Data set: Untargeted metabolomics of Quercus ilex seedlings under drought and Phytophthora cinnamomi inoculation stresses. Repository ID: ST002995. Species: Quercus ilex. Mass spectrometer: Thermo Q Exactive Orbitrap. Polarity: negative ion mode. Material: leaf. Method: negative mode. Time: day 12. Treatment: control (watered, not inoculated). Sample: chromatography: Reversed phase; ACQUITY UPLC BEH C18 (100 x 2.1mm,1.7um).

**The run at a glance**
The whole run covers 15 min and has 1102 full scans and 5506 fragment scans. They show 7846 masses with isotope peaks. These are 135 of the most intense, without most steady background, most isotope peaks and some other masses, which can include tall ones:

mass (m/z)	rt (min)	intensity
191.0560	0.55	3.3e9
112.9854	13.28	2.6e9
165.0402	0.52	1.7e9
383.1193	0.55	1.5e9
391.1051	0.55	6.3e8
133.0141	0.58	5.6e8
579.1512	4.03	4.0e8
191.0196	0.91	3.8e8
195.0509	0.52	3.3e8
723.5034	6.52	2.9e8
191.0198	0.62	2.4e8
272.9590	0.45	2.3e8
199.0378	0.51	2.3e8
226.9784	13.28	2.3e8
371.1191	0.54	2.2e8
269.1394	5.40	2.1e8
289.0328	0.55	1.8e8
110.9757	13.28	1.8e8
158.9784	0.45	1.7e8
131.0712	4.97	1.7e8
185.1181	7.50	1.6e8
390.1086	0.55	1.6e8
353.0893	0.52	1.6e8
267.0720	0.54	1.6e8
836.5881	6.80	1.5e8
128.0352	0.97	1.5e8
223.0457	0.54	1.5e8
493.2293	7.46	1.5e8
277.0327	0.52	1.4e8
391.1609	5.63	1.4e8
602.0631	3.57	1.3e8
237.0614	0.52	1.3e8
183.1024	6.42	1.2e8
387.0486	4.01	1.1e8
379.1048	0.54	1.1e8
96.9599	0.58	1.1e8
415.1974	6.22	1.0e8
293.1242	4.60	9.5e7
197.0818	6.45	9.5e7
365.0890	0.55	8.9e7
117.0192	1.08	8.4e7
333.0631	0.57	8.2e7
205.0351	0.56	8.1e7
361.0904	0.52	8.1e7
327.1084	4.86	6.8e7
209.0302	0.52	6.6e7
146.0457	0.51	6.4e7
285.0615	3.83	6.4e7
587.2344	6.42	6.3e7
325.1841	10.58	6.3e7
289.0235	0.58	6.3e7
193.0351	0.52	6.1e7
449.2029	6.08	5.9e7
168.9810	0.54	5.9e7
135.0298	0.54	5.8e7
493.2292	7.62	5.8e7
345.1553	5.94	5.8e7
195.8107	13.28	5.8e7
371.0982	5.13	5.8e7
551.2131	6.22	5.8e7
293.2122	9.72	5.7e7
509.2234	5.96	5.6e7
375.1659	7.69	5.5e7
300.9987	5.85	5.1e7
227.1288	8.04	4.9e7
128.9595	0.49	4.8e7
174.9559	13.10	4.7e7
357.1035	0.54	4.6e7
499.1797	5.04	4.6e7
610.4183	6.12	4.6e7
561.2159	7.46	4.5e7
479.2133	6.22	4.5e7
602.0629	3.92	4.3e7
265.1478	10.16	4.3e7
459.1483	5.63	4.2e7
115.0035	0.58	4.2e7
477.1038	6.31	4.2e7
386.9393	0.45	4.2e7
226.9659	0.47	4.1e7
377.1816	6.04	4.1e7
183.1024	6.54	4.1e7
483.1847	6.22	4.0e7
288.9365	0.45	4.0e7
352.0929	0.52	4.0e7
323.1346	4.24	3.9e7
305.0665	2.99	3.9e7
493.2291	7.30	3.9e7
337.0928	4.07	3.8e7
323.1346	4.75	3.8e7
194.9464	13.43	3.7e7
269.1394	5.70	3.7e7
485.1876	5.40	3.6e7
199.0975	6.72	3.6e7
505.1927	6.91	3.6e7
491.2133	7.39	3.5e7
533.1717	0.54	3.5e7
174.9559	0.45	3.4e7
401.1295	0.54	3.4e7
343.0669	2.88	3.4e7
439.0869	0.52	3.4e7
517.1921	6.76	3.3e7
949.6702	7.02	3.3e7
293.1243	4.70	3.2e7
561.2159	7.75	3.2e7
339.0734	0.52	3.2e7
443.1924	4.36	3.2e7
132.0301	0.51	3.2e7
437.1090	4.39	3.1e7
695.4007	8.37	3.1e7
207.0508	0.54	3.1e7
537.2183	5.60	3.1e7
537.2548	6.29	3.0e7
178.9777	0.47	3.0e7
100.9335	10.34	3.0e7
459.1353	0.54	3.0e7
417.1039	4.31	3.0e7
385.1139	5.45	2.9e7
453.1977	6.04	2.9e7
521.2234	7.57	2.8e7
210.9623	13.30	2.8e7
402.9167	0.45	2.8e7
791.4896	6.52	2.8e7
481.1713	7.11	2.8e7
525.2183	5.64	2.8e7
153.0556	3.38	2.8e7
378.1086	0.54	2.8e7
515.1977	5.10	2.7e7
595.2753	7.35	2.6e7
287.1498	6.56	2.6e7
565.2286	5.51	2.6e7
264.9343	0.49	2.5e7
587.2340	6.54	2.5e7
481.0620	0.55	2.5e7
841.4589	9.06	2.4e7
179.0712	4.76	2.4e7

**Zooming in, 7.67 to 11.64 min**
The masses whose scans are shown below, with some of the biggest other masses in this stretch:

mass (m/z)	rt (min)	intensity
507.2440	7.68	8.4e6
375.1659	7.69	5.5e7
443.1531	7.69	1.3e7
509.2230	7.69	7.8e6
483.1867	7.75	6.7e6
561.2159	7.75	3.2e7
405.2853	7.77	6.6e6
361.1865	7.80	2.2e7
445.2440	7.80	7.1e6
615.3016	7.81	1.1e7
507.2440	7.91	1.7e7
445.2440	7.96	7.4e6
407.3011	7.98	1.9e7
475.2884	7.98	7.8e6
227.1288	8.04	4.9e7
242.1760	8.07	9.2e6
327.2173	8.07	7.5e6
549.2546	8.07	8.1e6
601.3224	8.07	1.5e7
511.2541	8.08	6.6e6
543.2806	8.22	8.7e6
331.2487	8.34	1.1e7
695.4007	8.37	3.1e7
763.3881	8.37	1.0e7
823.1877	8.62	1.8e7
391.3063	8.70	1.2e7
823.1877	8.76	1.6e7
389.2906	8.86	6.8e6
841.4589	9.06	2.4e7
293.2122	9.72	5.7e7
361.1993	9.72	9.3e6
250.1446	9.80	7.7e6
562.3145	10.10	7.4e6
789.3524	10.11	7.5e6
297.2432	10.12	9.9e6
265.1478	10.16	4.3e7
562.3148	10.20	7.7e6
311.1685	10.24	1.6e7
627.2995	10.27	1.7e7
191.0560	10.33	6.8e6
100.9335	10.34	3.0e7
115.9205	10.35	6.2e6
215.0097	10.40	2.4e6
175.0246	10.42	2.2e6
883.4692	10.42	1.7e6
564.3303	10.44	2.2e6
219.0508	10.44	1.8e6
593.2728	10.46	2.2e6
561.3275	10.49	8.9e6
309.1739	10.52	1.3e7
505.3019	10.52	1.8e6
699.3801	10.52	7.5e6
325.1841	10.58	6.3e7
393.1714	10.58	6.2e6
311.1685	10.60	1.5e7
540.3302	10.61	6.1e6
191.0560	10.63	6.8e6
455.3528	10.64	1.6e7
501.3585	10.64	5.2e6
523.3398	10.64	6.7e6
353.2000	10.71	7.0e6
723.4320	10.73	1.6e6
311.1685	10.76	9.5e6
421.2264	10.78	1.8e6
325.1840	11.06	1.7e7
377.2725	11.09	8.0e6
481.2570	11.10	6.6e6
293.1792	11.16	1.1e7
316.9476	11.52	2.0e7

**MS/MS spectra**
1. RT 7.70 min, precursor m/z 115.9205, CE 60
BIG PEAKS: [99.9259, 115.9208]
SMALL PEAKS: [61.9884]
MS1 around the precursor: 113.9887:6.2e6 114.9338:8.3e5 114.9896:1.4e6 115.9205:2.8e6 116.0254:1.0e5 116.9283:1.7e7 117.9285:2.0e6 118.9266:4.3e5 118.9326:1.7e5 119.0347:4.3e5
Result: Likely inorganic or metal-containing ion. Confidence 0.80.

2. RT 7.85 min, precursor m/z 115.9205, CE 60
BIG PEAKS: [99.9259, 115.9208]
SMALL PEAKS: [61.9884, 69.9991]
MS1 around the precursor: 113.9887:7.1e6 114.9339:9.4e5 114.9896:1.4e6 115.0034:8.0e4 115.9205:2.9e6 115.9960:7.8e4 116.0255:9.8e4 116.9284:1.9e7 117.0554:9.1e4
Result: Likely inorganic or metal-containing ion. Confidence 0.80.

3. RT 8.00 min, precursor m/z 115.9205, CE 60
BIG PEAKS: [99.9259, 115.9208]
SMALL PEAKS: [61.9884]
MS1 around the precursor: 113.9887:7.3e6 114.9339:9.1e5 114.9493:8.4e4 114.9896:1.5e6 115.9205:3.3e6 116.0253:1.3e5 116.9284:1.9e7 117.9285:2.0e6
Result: Likely inorganic or metal-containing ion. Confidence 0.80.

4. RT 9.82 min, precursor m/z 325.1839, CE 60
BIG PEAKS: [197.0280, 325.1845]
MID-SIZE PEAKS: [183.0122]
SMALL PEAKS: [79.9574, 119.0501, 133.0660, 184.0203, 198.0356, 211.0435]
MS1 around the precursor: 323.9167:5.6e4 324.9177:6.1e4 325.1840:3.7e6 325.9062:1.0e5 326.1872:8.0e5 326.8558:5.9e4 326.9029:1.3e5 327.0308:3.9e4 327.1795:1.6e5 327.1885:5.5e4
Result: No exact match. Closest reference: C11-LAS, CCCCCCC(CCCC)c1ccc(S(=O)(=O)O)cc1 ([M-H]- 311.1686), shifted by +14.0157 (+CH2). 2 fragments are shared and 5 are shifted. Likely C18H30O3S, observed as [M-H]-. Most simply one more CH2 (methylated form or homolog), position undetermined. The link is tentative.
Peak formulas, by exact mass: m/z 119.0501 C8H7O-; m/z 133.0660 C9H9O-; m/z 183.0122 C8H7O3S-; m/z 197.0280 C9H9O3S-; m/z 211.0435 C10H11O3S-; m/z 325.1845 C18H29O3S- precursor

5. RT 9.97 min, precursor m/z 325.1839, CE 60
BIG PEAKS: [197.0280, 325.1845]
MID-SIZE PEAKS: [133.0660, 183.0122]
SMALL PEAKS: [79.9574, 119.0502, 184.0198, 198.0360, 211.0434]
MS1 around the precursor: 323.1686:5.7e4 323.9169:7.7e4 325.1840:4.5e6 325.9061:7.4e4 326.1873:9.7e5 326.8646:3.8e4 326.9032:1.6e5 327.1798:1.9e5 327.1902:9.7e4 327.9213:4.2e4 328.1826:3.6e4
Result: Ion C18H29O3S-, likely [M-H]- of C18H30O3S; structure open. Confidence 0.99. Likely class: Benzene and substituted derivatives.
Peak formulas, by exact mass: m/z 119.0502 C8H7O-; m/z 133.0660 C9H9O-; m/z 183.0122 C8H7O3S-; m/z 197.0280 C9H9O3S-; m/z 198.0360 C9H10O3S-•; m/z 325.1845 C18H29O3S- precursor
Structure candidates for C18H30O3S [M-H]-, most likely first: 4-dodecan-3-ylbenzenesulfonic acid, CCCCCCCCCC(CC)c1ccc(S(=O)(=O)O)cc1 13%; not listed 87%

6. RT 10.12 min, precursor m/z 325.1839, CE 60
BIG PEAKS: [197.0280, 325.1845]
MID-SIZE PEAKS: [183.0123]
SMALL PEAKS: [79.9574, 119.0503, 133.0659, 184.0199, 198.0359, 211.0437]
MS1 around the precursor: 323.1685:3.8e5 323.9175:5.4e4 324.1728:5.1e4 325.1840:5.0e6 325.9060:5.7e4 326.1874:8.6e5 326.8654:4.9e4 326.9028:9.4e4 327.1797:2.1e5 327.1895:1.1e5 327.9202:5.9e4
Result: Ion C18H29O3S-, likely [M-H]- of C18H30O3S; structure open. Confidence 0.99.
Peak formulas, by exact mass: m/z 119.0503 C8H7O-; m/z 133.0659 C9H9O-; m/z 183.0123 C8H7O3S-; m/z 197.0280 C9H9O3S-; m/z 198.0359 C9H10O3S-•; m/z 325.1845 C18H29O3S- precursor
Structure candidates for C18H30O3S [M-H]-, most likely first: 4-dodecan-3-ylbenzenesulfonic acid, CCCCCCCCCC(CC)c1ccc(S(=O)(=O)O)cc1 13%; not listed 87%

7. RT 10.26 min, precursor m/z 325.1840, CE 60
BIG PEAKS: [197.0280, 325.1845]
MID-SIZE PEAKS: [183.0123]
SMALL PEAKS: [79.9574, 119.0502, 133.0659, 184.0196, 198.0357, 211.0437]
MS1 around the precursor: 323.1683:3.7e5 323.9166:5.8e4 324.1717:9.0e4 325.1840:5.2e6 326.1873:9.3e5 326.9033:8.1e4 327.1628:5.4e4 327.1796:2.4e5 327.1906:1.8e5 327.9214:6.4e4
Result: Ion C18H29O3S-, likely [M-H]- of C18H30O3S; structure open. Confidence 0.99. Likely class: Benzene and substituted derivatives.
Peak formulas, by exact mass: m/z 119.0502 C8H7O-; m/z 133.0659 C9H9O-; m/z 183.0123 C8H7O3S-; m/z 197.0280 C9H9O3S-; m/z 198.0357 C9H10O3S-•; m/z 211.0437 C10H11O3S-; m/z 325.1845 C18H29O3S- precursor
Structure candidates for C18H30O3S [M-H]-, most likely first: 4-dodecan-3-ylbenzenesulfonic acid, CCCCCCCCCC(CC)c1ccc(S(=O)(=O)O)cc1 13%; not listed 87%

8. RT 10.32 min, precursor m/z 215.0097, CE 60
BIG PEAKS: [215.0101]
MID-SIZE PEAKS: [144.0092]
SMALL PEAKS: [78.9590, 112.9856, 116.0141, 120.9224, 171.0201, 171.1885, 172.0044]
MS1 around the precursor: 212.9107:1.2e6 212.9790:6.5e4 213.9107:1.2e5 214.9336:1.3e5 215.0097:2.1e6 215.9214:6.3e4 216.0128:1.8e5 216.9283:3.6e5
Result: Ion C10H3N2O4-, likely [M-H]- of C10H4N2O4; structure open. Confidence 0.99.
Structure candidates for C10H4N2O4 [M-H]-, most likely first: pyrrolo[3,4-f]isoindole-1,3,5,7-tetrone, O=c1[nH]c(=O)c2cc3c(=O)[nH]c(=O)c3cc12 49%; pyrrolo[3,4-e]isoindole-1,3,6,8-tetrone, O=c1[nH]c(=O)c2c1ccc1c(=O)[nH]c(=O)c12 11%; 3,5-diiminofuro[3,4-f][2]benzofuran-1,7-dione, N=c1oc(=O)c2cc3c(=O)oc(=N)c3cc12 4%; not listed 36%

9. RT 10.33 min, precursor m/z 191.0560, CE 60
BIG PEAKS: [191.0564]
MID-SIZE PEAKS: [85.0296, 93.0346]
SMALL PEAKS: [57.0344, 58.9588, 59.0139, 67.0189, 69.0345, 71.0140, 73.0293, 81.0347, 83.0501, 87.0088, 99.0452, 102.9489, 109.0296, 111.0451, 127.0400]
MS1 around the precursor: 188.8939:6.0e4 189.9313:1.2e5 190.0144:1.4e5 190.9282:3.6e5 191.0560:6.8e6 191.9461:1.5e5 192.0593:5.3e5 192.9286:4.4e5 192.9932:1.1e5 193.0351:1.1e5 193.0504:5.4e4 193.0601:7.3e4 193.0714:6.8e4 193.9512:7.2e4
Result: [M-H]- of Quinic acid (C7H12O6); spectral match. O=C(O)C1(O)CC(O)C(O)C(O)C1.
Peak formulas, by exact mass: m/z 57.0344 C3H5O-; m/z 59.0139 C2H3O2- acetate or sugar cross-ring ion; m/z 67.0189 C4H3O-; m/z 69.0345 C4H5O-; m/z 71.0140 C3H3O2-; m/z 73.0293 C3H5O2-; m/z 81.0347 C5H5O-; m/z 83.0501 C5H7O-; m/z 85.0296 C4H5O2-; m/z 87.0088 C3H3O3-; m/z 93.0346 C6H5O-; m/z 99.0452 C5H7O2- (loss of C2H4O4); m/z 109.0296 C6H5O2-; m/z 111.0451 C6H7O2- (loss of CH4O4); m/z 127.0400 C6H7O3- (loss of CH2O2 + H2O); m/z 191.0564 C7H11O6- precursor

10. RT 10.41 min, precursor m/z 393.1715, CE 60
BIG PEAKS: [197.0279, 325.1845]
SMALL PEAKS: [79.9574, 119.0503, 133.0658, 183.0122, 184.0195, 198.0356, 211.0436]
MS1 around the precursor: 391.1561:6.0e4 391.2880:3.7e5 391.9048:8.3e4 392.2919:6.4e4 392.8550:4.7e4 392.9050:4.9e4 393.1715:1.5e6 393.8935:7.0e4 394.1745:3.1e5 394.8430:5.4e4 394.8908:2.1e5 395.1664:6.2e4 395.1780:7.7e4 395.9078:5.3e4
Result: This mass peaks at the same time as that of scan 4, and the two masses fit one molecule, C18H30O3S, as [M-H]- there and [M-H+HCOONa]- here. So this ion is probably C19H30NaO5S-.
Peak formulas, by exact mass: m/z 133.0658 C9H9O-; m/z 183.0122 C8H7O3S-; m/z 197.0279 C9H9O3S-; m/z 198.0356 C9H10O3S-•; m/z 211.0436 C10H11O3S-; m/z 325.1845 C18H29O3S- (loss of CHNaO2)

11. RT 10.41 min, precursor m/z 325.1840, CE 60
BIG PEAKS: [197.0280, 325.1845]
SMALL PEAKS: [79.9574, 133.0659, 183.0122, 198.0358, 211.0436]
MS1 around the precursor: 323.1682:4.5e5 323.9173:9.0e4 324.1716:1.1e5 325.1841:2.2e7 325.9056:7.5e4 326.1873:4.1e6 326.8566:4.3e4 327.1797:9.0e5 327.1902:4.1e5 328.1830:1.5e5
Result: The ion is C18H29O3S-. Confidence 1.00. Likely class: Benzene and substituted derivatives.
Peak formulas, by exact mass: m/z 133.0659 C9H9O-; m/z 183.0122 C8H7O3S-; m/z 197.0280 C9H9O3S-; m/z 198.0358 C9H10O3S-•; m/z 211.0436 C10H11O3S-; m/z 325.1845 C18H29O3S- precursor

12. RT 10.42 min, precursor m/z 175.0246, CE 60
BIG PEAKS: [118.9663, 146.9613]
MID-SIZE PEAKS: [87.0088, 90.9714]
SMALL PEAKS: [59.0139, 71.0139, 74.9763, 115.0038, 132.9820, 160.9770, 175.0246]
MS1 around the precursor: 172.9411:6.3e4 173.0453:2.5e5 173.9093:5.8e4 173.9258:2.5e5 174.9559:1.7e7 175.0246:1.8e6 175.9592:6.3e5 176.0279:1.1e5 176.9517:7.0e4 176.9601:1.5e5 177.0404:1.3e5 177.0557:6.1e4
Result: Tentative composition C6H7O6-. This spectrum alone may not be enough to confirm it. Much of the strong signal is not assigned to this ion. The spectrum may be mixed.

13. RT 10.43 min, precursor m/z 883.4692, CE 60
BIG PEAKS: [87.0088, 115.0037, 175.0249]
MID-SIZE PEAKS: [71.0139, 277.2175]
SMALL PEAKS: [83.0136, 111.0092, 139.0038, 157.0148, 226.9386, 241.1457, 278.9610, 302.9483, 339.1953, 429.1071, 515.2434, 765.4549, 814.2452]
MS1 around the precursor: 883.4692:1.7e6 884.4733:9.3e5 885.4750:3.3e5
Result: Tentative composition C45H71O17-. Confidence 0.65.
Peak formulas, by exact mass: m/z 71.0139 C3H3O2-; m/z 83.0136 C4H3O2-; m/z 87.0088 C3H3O3-; m/z 111.0092 C5H3O3-; m/z 115.0037 C4H3O4-; m/z 157.0148 C6H5O5-; m/z 175.0249 C6H7O6-; m/z 277.2175 C18H29O2-

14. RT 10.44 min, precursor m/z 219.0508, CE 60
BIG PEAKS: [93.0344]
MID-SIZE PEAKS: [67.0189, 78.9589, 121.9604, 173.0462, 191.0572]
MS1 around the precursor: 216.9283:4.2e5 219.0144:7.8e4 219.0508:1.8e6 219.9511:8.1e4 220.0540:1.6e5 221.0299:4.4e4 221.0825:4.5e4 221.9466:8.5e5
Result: The ion is C8H11O7-. Confidence 1.00.
Peak formulas, by exact mass: m/z 67.0189 C4H3O-; m/z 93.0344 C6H5O-; m/z 173.0462 C7H9O5- (loss of CH2O2)

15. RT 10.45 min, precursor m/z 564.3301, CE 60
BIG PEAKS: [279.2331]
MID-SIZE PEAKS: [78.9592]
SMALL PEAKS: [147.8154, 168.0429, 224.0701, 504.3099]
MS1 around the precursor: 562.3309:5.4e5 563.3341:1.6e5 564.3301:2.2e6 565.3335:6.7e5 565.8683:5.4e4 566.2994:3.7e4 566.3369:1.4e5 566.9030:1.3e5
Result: LPC 18:2, C26H50NO7P, [M+HCOO]-; lysophosphatidylcholine by its class-specific fragments.
Peak formulas, by exact mass: m/z 78.9592 O3P-; m/z 224.0701 C7H15NO5P-; m/z 279.2331 C18H31O2-; m/z 504.3099 C25H47NO7P- (loss of C2H4O2)

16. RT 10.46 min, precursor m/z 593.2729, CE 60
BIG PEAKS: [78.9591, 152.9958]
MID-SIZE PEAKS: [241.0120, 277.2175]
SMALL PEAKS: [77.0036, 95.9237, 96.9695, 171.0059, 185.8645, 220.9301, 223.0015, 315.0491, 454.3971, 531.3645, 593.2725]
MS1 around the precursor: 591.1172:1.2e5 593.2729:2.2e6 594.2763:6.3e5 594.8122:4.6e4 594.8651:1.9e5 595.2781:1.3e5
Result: lysophosphatidylinositol; LPI 18:3; C27H47O12P; [M-H]-.
Peak formulas, by exact mass: m/z 78.9591 O3P-; m/z 96.9695 H2O4P-; m/z 152.9958 C3H6O5P-; m/z 223.0015 C6H8O7P-; m/z 241.0120 C6H10O8P-; m/z 277.2175 C18H29O2-; m/z 315.0491 C9H16O10P-; m/z 593.2725 C27H46O12P- precursor

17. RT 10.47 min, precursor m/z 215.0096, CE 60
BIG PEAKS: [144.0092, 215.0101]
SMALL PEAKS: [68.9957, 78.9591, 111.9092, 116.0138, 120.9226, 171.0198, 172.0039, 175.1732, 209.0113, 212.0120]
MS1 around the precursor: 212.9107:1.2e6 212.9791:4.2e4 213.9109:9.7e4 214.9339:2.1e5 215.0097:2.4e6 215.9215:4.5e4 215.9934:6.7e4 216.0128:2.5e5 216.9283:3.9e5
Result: Ion C10H3N2O4-, likely [M-H]- of C10H4N2O4; structure open. Confidence 0.99.
Structure candidates for C10H4N2O4 [M-H]-, most likely first: pyrrolo[3,4-f]isoindole-1,3,5,7-tetrone, O=c1[nH]c(=O)c2cc3c(=O)[nH]c(=O)c3cc12 49%; pyrrolo[3,4-e]isoindole-1,3,6,8-tetrone, O=c1[nH]c(=O)c2c1ccc1c(=O)[nH]c(=O)c12 11%; 3,5-diiminofuro[3,4-f][2]benzofuran-1,7-dione, N=c1oc(=O)c2cc3c(=O)oc(=N)c3cc12 4%; not listed 36%

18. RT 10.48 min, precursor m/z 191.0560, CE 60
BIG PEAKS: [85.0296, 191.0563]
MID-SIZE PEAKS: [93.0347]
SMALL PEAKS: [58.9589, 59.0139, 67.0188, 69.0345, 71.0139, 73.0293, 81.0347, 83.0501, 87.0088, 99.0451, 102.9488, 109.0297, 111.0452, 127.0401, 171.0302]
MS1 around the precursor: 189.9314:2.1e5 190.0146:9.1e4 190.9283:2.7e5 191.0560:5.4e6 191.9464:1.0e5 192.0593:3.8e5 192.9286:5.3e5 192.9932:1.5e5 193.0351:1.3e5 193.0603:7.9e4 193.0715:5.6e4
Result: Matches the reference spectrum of Quinic acid. Formula C7H12O6, ion [M-H]-, structure O=C(O)C1(O)CC(O)C(O)C(O)C1.
Peak formulas, by exact mass: m/z 59.0139 C2H3O2- acetate or sugar cross-ring ion; m/z 67.0188 C4H3O-; m/z 69.0345 C4H5O-; m/z 71.0139 C3H3O2-; m/z 73.0293 C3H5O2-; m/z 81.0347 C5H5O-; m/z 83.0501 C5H7O-; m/z 85.0296 C4H5O2-; m/z 87.0088 C3H3O3-; m/z 93.0347 C6H5O-; m/z 99.0451 C5H7O2- (loss of C2H4O4); m/z 109.0297 C6H5O2-; m/z 111.0452 C6H7O2- (loss of CH4O4); m/z 127.0401 C6H7O3- (loss of CH2O2 + H2O); m/z 191.0563 C7H11O6- precursor

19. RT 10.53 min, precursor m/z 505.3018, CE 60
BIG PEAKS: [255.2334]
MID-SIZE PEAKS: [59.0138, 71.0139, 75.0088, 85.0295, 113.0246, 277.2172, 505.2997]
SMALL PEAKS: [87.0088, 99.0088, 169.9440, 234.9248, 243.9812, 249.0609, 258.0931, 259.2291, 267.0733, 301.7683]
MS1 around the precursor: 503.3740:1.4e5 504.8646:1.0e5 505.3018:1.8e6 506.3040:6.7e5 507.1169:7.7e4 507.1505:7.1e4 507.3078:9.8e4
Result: Ion C25H45O10-, likely [M-H]- of C25H46O10; structure open. Confidence 0.95.
Peak formulas, by exact mass: m/z 59.0138 C2H3O2-; m/z 71.0139 C3H3O2-; m/z 75.0088 C2H3O3-; m/z 85.0295 C4H5O2-; m/z 87.0088 C3H3O3-; m/z 99.0088 C4H3O3-; m/z 113.0246 C5H5O3-; m/z 249.0609 C9H13O8-; m/z 255.2334 C16H31O2-; m/z 267.0733 C9H15O9-; m/z 277.2172 C18H29O2-; m/z 505.2997 C25H45O10- precursor
Structure candidates for C25H46O10 [M-H]-, most likely first: CCCCCCCCCCCCCCCC(=O)OCC(O)COC1OC(C(=O)O)C(O)C(O)C1O (in silico) 9%; CCCCCCCCCCCCCCCC(=O)OCC(CO)OC1OC(C(=O)O)C(O)C(O)C1O (in silico) 5%; not listed 86%

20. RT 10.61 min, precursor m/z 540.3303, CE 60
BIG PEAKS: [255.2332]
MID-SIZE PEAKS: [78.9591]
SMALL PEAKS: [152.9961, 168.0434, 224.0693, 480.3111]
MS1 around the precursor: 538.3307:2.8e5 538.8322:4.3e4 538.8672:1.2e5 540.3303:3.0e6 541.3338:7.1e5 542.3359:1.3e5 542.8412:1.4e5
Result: LPC 16:0, C24H50NO7P, [M+HCOO]-; lysophosphatidylcholine by its class-specific fragments.
Peak formulas, by exact mass: m/z 78.9591 O3P-; m/z 224.0693 C7H15NO5P-; m/z 255.2332 C16H31O2-; m/z 480.3111 C23H47NO7P- (loss of C2H4O2)

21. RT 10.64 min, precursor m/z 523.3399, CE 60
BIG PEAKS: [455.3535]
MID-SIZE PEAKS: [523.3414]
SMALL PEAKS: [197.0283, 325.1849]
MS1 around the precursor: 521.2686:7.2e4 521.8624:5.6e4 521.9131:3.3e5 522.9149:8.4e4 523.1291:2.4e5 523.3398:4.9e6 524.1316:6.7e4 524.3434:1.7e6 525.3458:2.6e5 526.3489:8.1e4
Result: The ion is C31H48NaO5-. Another ion of the same compound would help confirm this. Confidence 0.91.
Peak formulas, by exact mass: m/z 455.3535 C30H47O3- (loss of CHNaO2); m/z 523.3414 C31H48NaO5- precursor

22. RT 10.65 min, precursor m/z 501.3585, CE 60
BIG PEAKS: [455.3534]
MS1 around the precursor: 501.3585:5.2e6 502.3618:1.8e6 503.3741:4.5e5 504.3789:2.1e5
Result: The ion is C31H49O5-. Confidence 1.00. Likely class: Prenol lipids.
Peak formulas, by exact mass: m/z 455.3534 C30H47O3- (loss of CH2O2)

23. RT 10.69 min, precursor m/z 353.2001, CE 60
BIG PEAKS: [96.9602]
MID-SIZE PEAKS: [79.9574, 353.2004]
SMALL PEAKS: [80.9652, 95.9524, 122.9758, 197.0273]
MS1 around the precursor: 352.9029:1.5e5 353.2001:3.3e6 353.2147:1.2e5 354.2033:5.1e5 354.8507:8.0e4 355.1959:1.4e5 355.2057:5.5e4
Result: Ion C16H33O6S-, likely [M-H]- of C16H34O6S; structure open. Confidence 0.89. Likely class: Organic sulfuric acids and derivatives.
Peak formulas, by exact mass: m/z 96.9602 HO4S-; m/z 353.2004 C16H33O6S- precursor
Structure candidates for C16H34O6S [M-H]-, most likely first: 2-(2-dodecoxyethoxy)ethyl hydrogen sulfate, CCCCCCCCCCCCOCCOCCOS(=O)(=O)O 55%; not listed 45%

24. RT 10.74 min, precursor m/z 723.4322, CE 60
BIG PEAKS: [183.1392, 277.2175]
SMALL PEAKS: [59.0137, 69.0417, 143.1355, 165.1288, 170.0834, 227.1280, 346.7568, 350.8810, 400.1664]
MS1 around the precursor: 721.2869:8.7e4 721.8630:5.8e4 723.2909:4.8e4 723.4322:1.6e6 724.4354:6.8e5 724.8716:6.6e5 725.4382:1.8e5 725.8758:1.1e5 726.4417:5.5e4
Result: Tentative composition C39H63O12-. Confidence 0.50.
Peak formulas, by exact mass: m/z 59.0137 C2H3O2-; m/z 165.1288 C11H17O-; m/z 183.1392 C11H19O2-; m/z 277.2175 C18H29O2-

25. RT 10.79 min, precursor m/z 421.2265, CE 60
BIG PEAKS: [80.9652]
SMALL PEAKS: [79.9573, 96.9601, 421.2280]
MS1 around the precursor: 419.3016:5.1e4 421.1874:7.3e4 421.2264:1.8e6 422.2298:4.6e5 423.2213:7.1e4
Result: Ion C20H37O7S-, likely [M-H]- of C20H38O7S; structure open. Confidence 0.99. Likely class: Fatty Acyls.
Peak formulas, by exact mass: m/z 80.9652 HO3S-; m/z 421.2280 C20H37O7S- precursor

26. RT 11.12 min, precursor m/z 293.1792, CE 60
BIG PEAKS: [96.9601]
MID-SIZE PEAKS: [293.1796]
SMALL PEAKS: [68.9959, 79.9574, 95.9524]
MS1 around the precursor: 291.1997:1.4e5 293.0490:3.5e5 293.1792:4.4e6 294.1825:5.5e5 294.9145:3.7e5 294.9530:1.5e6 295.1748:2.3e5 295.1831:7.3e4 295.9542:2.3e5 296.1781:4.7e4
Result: Ion C14H29O4S-, likely [M-H]- of C14H30O4S; structure open. Confidence 0.98. Likely class: Organic sulfuric acids and derivatives.
Peak formulas, by exact mass: m/z 96.9601 HO4S-; m/z 293.1796 C14H29O4S- precursor

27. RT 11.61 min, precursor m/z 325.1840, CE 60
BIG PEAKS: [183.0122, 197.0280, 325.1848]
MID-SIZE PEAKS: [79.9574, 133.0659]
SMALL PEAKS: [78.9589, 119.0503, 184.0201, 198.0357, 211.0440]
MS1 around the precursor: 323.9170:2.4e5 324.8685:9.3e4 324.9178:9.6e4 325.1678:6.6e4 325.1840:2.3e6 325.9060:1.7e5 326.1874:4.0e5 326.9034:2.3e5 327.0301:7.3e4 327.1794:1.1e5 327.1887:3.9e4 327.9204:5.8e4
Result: Ion C18H29O3S-, likely [M-H]- of C18H30O3S; structure open. Confidence 0.99. Likely class: Benzene and substituted derivatives.
Peak formulas, by exact mass: m/z 119.0503 C8H7O-; m/z 133.0659 C9H9O-; m/z 183.0122 C8H7O3S-; m/z 197.0280 C9H9O3S-; m/z 198.0357 C9H10O3S-•; m/z 211.0440 C10H11O3S-; m/z 325.1848 C18H29O3S- precursor
Structure candidates for C18H30O3S [M-H]-, most likely first: 4-dodecan-3-ylbenzenesulfonic acid, CCCCCCCCCC(CC)c1ccc(S(=O)(=O)O)cc1 13%; not listed 87%

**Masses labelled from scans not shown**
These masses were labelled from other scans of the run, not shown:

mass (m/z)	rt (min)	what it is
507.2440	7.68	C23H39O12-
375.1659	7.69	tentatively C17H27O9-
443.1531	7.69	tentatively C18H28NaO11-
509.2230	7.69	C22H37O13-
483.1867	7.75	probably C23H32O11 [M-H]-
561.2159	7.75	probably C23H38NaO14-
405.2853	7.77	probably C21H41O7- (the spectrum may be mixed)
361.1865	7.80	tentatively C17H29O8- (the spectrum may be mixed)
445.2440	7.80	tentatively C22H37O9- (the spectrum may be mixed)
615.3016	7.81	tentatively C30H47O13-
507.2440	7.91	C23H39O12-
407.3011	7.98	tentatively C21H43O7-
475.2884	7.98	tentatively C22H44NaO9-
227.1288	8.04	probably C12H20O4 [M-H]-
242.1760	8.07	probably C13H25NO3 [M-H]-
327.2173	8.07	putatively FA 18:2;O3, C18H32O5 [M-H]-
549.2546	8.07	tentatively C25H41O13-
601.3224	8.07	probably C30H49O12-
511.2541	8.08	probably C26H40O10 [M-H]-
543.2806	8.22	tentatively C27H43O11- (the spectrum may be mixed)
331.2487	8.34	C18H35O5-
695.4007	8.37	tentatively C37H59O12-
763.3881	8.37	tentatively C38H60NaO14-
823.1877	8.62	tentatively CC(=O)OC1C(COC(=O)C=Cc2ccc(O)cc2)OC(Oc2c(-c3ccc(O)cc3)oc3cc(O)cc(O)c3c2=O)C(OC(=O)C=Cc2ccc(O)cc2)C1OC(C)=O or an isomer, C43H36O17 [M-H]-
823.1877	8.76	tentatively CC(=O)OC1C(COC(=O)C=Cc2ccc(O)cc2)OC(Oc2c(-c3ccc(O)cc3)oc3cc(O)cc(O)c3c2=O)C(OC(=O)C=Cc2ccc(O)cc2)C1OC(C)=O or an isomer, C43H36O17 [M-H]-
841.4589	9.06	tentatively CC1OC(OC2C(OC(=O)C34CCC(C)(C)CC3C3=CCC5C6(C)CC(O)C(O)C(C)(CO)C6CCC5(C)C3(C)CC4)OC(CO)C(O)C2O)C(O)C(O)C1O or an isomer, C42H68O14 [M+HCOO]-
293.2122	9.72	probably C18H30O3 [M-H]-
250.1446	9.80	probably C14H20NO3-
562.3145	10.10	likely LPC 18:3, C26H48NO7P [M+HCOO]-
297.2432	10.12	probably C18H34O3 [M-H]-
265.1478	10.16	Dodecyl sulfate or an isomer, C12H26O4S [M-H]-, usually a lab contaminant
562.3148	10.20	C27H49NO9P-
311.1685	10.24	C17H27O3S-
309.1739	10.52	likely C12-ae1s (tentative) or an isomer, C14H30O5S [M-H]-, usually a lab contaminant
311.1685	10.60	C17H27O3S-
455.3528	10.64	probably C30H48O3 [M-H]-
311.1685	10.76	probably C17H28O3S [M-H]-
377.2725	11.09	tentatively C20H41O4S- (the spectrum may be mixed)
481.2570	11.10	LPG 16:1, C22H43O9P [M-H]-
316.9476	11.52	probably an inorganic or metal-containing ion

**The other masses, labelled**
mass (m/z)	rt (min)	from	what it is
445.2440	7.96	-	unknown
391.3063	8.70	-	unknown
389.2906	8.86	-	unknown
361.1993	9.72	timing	probably [M-H+HCOONa]- of the molecule that gives 293.2122 (C18H30O3)
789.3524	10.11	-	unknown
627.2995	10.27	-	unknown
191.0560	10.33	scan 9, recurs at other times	putatively Quinic acid, C7H12O6 [M-H]- (perhaps background, or a peak's tail)
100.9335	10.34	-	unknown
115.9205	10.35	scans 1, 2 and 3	probably an inorganic or metal-containing ion
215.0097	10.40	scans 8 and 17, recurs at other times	probably C10H4N2O4 [M-H]- (perhaps background, or a peak's tail)
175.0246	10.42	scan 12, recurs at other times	tentatively C6H7O6- (the spectrum may be mixed) (perhaps background, or a peak's tail)
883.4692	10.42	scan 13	tentatively C45H71O17-
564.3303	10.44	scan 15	LPC 18:2, C26H50NO7P [M+HCOO]-
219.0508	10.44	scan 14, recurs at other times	C8H11O7- (perhaps background, or a peak's tail)
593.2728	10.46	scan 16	LPI 18:3, C27H47O12P [M-H]-
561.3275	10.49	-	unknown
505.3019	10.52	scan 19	probably C25H46O10 [M-H]-
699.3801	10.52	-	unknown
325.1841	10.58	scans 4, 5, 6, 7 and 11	probably C18H30O3S [M-H]-
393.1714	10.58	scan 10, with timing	probably [M-H+HCOONa]- of the molecule that gives 325.1841 (C18H30O3S)
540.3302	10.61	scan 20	LPC 16:0, C24H50NO7P [M+HCOO]-
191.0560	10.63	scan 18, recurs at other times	putatively Quinic acid, C7H12O6 [M-H]- (perhaps background, or a peak's tail)
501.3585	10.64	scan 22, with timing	probably [M+HCOO]- of the molecule that gives 455.3528 (C30H48O3)
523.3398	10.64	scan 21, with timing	probably [M-H+HCOONa]- of the molecule that gives 455.3528 (C30H48O3)
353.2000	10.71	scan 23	probably C16H34O6S [M-H]-
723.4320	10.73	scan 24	tentatively C39H63O12-
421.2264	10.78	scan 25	probably C20H38O7S [M-H]-
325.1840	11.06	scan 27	probably C18H30O3S [M-H]-
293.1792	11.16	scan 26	probably C14H30O4S [M-H]-

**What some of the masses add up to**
- At 9.72 min, 2 masses probably come from one molecule, C18H30O3: 293.2122 [M-H]- and 361.1993 [M-H+HCOONa]-.
- At 10.58 min, 2 masses probably come from one molecule, C18H30O3S: 325.1841 [M-H]- and 393.1714 [M-H+HCOONa]-.
- At 10.64 min, 3 masses probably come from one molecule, C30H48O3: 455.3528 [M-H]-, 501.3585 [M+HCOO]- and 523.3398 [M-H+HCOONa]-.